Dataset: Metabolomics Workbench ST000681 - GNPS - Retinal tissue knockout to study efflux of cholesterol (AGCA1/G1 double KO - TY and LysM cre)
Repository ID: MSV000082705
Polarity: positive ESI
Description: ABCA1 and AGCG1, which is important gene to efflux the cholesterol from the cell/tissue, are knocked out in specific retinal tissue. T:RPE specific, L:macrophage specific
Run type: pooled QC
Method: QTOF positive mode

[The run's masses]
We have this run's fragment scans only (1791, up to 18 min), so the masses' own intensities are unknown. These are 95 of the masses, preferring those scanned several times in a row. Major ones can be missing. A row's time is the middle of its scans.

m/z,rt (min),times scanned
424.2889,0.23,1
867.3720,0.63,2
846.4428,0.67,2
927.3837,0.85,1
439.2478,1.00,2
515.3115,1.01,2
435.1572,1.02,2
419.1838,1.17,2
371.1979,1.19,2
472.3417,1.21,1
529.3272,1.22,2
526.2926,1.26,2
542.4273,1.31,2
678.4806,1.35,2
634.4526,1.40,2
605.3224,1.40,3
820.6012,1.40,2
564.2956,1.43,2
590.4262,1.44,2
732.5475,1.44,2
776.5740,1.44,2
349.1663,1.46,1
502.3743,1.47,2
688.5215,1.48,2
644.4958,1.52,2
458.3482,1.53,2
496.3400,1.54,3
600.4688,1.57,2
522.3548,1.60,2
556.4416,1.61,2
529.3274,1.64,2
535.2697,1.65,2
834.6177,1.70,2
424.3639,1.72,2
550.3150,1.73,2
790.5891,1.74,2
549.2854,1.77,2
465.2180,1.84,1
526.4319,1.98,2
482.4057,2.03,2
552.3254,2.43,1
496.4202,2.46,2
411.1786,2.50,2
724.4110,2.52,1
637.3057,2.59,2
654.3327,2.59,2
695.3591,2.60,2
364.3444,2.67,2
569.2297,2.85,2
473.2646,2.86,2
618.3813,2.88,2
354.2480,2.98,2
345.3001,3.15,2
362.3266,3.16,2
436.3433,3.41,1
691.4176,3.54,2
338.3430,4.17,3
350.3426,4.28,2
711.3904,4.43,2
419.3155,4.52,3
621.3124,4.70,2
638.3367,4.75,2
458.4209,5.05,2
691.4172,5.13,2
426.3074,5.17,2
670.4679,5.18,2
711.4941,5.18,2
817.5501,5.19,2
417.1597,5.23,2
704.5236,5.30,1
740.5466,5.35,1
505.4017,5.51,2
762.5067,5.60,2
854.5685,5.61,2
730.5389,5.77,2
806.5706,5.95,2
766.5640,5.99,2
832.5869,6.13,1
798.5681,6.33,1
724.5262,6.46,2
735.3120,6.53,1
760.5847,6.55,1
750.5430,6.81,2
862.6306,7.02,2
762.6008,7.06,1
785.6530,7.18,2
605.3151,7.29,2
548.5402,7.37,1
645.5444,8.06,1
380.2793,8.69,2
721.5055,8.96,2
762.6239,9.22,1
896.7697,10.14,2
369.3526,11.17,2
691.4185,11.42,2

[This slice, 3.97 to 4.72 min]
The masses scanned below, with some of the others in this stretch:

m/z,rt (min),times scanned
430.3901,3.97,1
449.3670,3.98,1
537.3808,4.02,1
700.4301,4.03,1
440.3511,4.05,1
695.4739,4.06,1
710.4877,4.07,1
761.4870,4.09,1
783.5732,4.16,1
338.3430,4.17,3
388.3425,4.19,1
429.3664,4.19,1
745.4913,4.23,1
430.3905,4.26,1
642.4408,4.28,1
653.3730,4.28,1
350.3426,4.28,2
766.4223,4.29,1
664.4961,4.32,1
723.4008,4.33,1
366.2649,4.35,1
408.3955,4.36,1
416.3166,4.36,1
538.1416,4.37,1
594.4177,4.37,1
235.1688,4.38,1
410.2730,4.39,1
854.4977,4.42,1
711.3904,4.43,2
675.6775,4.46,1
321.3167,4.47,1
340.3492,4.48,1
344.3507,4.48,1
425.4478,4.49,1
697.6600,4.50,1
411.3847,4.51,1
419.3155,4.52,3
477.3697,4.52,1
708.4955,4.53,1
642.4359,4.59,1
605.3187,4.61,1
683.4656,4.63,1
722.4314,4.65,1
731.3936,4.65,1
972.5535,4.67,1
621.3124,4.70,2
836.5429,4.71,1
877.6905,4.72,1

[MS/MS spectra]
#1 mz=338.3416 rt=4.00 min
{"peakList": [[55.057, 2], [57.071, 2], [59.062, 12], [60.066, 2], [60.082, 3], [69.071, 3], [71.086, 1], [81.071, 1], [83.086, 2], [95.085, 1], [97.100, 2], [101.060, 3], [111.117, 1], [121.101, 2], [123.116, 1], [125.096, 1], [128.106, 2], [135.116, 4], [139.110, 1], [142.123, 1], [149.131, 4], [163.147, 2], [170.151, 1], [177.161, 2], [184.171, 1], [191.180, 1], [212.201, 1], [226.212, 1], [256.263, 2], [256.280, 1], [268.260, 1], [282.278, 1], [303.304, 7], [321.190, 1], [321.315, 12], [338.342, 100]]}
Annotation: Likely formula C22H43NO ([M+H]+, ion C22H44NO+).
Peak assignments: m/z 338.342 precursor; m/z 321.315 C22H41O+ loss of NH3; m/z 303.304 C22H39+ loss of H2O + NH3; m/z 282.278 C18H36NO+ loss of C4H8; m/z 256.263 C16H34NO+ loss of C6H10; m/z 212.201 C13H26NO+; m/z 163.147 C12H19+; m/z 149.131 C11H17+; m/z 142.123 C8H16NO+; m/z 135.116 C10H15+; m/z 128.106 C7H14NO+; m/z 125.096 C8H13O+; m/z 123.116 C9H15+; m/z 121.101 C9H13+; m/z 111.117 C8H15+; m/z 97.100 C7H13+; m/z 95.085 C7H11+; m/z 83.086 C6H11+; m/z 71.086 C5H11+; m/z 69.071 C5H9+; m/z 60.082 C3H10N+

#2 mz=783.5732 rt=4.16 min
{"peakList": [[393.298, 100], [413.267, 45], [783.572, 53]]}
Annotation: Likely formula C46H80O8 ([M+Na]+, ion C46H80NaO8+).

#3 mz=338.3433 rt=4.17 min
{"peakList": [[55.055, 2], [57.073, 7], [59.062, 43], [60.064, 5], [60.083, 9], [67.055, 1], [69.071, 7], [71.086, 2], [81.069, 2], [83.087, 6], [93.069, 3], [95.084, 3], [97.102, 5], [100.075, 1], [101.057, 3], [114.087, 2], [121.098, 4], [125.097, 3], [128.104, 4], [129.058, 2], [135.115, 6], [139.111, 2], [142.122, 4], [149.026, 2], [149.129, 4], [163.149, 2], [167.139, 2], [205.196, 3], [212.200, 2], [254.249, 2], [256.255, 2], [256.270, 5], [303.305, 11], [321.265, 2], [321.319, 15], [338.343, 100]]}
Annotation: Ion formula probably C22H44NO+.

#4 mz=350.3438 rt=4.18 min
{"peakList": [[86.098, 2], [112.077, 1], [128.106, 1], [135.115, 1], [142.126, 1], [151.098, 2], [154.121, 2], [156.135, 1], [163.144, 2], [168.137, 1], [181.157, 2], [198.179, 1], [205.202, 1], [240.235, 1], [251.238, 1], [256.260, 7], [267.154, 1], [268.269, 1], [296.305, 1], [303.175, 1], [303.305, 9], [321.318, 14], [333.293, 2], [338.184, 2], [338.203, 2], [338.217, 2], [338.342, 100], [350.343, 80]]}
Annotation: Candidate ion formulas, none certain: C23H44NO+, score 0.61. Top candidate: [M+H]+ of C23H43NO.

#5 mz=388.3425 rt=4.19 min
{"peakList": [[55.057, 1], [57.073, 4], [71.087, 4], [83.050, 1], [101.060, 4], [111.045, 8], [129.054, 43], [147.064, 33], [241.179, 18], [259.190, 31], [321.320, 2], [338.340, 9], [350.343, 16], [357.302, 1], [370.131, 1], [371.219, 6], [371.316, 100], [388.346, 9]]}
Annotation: Composition C22H46NO4+; not identified further.
Peak assignments: m/z 388.346 precursor; m/z 371.316 C22H43O4+ loss of NH3; m/z 259.190 C14H27O4+; m/z 147.064 C6H11O4+; m/z 129.054 C6H9O3+; m/z 111.045 C6H7O2+; m/z 101.060 C5H9O2+

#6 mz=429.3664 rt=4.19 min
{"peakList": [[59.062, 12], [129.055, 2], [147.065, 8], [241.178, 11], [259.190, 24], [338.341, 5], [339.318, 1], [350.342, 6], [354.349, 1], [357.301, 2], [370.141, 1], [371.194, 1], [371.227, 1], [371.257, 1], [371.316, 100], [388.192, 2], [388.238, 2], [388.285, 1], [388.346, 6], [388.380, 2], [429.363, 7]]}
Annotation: Candidate ion formulas, none certain: C24H49N2O4+, score 0.25.

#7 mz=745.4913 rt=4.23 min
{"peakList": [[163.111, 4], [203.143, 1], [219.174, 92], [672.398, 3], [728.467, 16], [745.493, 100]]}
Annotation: [M+NH4]+ of C44H61N3O6; best candidate, uncertain: CC(C)(C)c1cc(Cn2c(=O)n(Cc3cc(C(C)(C)C)c(O)c(C(C)(C)C)c3)c(=O)n(Cc3cc(C(C)(C)C)c(O)c(C(C)(C)C)c3)c2=O)ccc1O. Class: Benzene and substituted derivatives.
Peak assignments: m/z 745.493 precursor; m/z 728.467 C44H62N3O6+ loss of NH3; m/z 219.174 C15H23O+; m/z 163.111 C11H15O+
Ranked candidates for C44H61N3O6 [M+NH4]+: 0.67 CC(C)(C)c1cc(Cn2c(=O)n(Cc3cc(C(C)(C)C)c(O)c(C(C)(C)C)c3)c(=O)n(Cc3cc(C(C)(C)C)c(O)c(C(C)(C)C)c3)c2=O)ccc1O; 0.33 something else

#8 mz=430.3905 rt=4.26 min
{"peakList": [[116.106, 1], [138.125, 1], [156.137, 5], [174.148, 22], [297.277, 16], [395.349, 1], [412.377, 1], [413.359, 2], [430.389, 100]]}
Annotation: Composition C25H52NO4+; not identified further.
Peak assignments: m/z 430.389 precursor; m/z 413.359 C25H49O4+ loss of NH3; m/z 412.377 C25H50NO3+ loss of H2O; m/z 297.277 C19H37O2+; m/z 174.148 C9H20NO2+; m/z 156.137 C9H18NO+

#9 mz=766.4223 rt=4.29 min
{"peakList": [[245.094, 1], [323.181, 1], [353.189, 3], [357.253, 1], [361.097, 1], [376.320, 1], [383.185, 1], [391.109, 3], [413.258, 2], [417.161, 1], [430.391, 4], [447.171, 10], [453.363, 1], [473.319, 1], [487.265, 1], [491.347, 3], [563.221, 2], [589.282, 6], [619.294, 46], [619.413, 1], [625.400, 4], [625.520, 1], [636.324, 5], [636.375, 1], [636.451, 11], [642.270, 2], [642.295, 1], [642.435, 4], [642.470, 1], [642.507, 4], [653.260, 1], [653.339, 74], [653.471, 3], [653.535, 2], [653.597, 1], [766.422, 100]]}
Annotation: Appears at about the same time as scan 7, and the two masses fit one molecule, C44H61N3O6, as [M+NH4]+ there and [M+K]+ here. That would make the ion C44H61KN3O6+.
Peak assignments: m/z 766.422 precursor; m/z 653.471 C43H61N2O3+; m/z 636.451 C42H58N3O2+; m/z 430.391 C25H52NO4+

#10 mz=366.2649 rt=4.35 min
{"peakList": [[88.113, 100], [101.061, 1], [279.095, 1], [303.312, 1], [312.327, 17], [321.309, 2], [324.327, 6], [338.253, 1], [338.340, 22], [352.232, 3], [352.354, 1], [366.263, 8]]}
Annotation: Fragments with one fitting formula: 88.113 C5H14N+. Candidate ion formulas, none certain: C21H36NO4+, score 0.32.

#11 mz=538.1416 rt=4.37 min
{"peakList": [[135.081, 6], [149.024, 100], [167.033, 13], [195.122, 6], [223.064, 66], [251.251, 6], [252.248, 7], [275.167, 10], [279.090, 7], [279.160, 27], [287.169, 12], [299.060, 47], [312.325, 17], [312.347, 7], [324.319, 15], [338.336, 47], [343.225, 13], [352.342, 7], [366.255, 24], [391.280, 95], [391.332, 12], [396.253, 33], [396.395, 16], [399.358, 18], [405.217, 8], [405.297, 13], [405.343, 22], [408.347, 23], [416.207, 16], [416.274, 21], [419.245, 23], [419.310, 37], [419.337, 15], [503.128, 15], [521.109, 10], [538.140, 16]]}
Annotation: Likely siloxane background ion. This scan alone may not settle the call.

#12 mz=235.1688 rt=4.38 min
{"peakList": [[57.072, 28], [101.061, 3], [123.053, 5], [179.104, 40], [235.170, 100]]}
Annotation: Ion formula probably C15H23O2+.

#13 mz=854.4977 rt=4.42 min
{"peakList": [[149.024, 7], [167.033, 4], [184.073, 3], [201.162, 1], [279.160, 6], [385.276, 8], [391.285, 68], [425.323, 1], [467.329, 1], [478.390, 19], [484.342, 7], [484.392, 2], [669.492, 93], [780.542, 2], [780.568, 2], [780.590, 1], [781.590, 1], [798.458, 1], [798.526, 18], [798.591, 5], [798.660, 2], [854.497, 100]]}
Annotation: phosphatidylserine; PS 42:11; C48H72NO10P; [M+H]+. Sum composition; the individual chains are not resolved.
Peak assignments: m/z 854.497 precursor; m/z 478.390 C29H52NO4+; m/z 391.285 C24H39O4+; m/z 279.160 C16H23O4+; m/z 149.024 C8H5O3+

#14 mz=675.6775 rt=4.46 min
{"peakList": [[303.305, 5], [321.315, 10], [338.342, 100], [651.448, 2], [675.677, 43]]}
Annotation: Composition C44H87N2O2+; not identified further.
Peak assignments: m/z 675.677 precursor; m/z 338.342 C22H44NO+; m/z 321.315 C22H41O+; m/z 303.305 C22H39+

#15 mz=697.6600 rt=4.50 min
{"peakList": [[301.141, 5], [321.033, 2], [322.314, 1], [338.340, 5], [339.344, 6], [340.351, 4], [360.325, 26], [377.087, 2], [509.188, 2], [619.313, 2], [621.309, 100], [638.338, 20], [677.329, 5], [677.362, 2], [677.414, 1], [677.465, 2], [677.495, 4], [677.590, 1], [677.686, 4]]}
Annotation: Ion formula probably C44H86N2NaO2+. Another ion of the same compound would help confirm this. Much of the strong signal is not assigned to this ion.

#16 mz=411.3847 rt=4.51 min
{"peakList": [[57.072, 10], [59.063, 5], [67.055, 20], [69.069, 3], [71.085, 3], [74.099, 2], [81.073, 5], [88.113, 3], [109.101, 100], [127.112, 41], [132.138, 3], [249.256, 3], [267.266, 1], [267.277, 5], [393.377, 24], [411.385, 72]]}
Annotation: Composition C26H51O3+; not identified further.
Peak assignments: m/z 411.385 precursor; m/z 127.112 C8H15O+; m/z 109.101 C8H13+; m/z 67.055 C5H7+

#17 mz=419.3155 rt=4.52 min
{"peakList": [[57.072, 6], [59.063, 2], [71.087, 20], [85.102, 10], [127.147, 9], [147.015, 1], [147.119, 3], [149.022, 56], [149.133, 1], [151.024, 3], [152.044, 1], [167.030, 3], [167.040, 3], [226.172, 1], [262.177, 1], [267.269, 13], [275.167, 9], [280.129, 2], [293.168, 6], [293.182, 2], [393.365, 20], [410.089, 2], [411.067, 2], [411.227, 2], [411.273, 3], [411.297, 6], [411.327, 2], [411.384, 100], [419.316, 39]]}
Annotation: Likely formula C26H42O4 ([M+H]+, ion C26H43O4+).

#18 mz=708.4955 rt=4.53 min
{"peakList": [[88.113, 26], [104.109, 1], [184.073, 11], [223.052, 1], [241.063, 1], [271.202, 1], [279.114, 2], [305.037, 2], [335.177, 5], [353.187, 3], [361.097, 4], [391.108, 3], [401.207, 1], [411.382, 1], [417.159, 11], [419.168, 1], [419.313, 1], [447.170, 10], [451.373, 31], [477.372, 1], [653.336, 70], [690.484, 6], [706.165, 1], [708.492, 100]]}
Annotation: Ion formula probably C40H71NO7P+.

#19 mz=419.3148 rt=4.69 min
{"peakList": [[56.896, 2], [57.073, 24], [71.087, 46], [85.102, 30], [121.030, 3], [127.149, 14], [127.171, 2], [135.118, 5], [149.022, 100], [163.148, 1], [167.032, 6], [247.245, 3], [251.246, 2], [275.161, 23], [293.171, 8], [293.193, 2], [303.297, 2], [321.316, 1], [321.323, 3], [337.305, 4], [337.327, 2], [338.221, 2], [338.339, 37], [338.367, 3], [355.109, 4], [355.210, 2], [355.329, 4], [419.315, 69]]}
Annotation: Tentatively Diisononyl phthalate, CC(C)CCCCCCOC(=O)c1ccccc1C(=O)OCCCCCCC(C)C or a related isomer (C26H42O4, [M+H]+). This scan alone may not settle the call.
Peak assignments: m/z 419.315 precursor; m/z 149.022 C8H5O3+; m/z 127.149 C9H19+; m/z 85.102 C6H13+
Ranked candidates for C26H42O4 [M+H]+: 0.36 Diisononyl phthalate, CC(C)CCCCCCOC(=O)c1ccccc1C(=O)OCCCCCCC(C)C; 0.08 Bis(3,5,5-trimethylhexyl) phthalate, CC(CCOC(=O)c1ccccc1C(=O)OCCC(C)CC(C)(C)C)CC(C)(C)C; 0.04 Dinonyl phthalate, CCCCCCCCCOC(=O)c1ccccc1C(=O)OCCCCCCCCC; 0.52 something else

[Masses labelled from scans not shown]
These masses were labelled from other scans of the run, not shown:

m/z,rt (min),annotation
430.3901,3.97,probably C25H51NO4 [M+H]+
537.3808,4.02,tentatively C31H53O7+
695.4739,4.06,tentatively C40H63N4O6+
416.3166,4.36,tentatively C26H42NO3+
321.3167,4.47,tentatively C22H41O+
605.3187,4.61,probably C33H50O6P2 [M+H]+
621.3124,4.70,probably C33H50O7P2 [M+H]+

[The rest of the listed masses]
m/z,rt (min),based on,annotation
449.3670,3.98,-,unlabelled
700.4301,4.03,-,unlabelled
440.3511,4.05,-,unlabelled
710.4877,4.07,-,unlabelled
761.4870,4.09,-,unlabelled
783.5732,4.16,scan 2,probably C46H80O8 [M+Na]+
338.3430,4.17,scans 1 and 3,probably C22H43NO [M+H]+
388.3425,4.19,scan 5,C22H46NO4+
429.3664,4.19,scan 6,unlabelled
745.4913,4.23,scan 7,"tentatively CC(C)(C)c1cc(Cn2c(=O)n(Cc3cc(C(C)(C)C)c(O)c(C(C)(C)C)c3)c(=O)n(Cc3cc(C(C)(C)C)c(O)c(C(C)(C)C)c3)c2=O)ccc1O, C44H61N3O6 [M+NH4]+, usually a lab contaminant"
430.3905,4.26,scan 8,C25H52NO4+
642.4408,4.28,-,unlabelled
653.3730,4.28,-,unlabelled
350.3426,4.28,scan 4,unlabelled
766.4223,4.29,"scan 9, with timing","probably [M+K]+ of the molecule that gives 745.4913 (C44H61N3O6), usually a lab contaminant"
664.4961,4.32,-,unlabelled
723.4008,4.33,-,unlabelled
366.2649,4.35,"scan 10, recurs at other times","unlabelled (perhaps background, or a peak's tail)"
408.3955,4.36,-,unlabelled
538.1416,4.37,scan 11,probably a siloxane background ion
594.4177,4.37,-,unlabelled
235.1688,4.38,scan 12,tentatively C15H23O2+
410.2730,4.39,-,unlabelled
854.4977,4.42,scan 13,"PS 42:11, C48H72NO10P [M+H]+"
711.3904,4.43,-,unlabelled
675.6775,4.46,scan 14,C44H87N2O2+
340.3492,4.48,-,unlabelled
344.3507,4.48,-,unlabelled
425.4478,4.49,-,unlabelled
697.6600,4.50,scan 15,tentatively C44H86N2NaO2+ (the spectrum may be mixed)
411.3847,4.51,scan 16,C26H51O3+
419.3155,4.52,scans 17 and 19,"tentatively Diisononyl phthalate or an isomer, C26H42O4 [M+H]+, usually a lab contaminant"
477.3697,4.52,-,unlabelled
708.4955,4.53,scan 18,tentatively C40H71NO7P+
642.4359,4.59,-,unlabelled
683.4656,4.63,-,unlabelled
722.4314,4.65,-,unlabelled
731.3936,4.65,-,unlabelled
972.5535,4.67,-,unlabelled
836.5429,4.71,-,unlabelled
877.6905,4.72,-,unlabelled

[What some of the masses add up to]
- At 4.23 min, 2 masses probably come from one molecule, tentatively CC(C)(C)c1cc(Cn2c(=O)n(Cc3cc(C(C)(C)C)c(O)c(C(C)(C)C)c3)c(=O)n(Cc3cc(C(C)(C)C)c(O)c(C(C)(C)C)c3)c2=O)ccc1O (C44H61N3O6), usually a lab contaminant: 745.4913 [M+NH4]+ and 766.4223 [M+K]+.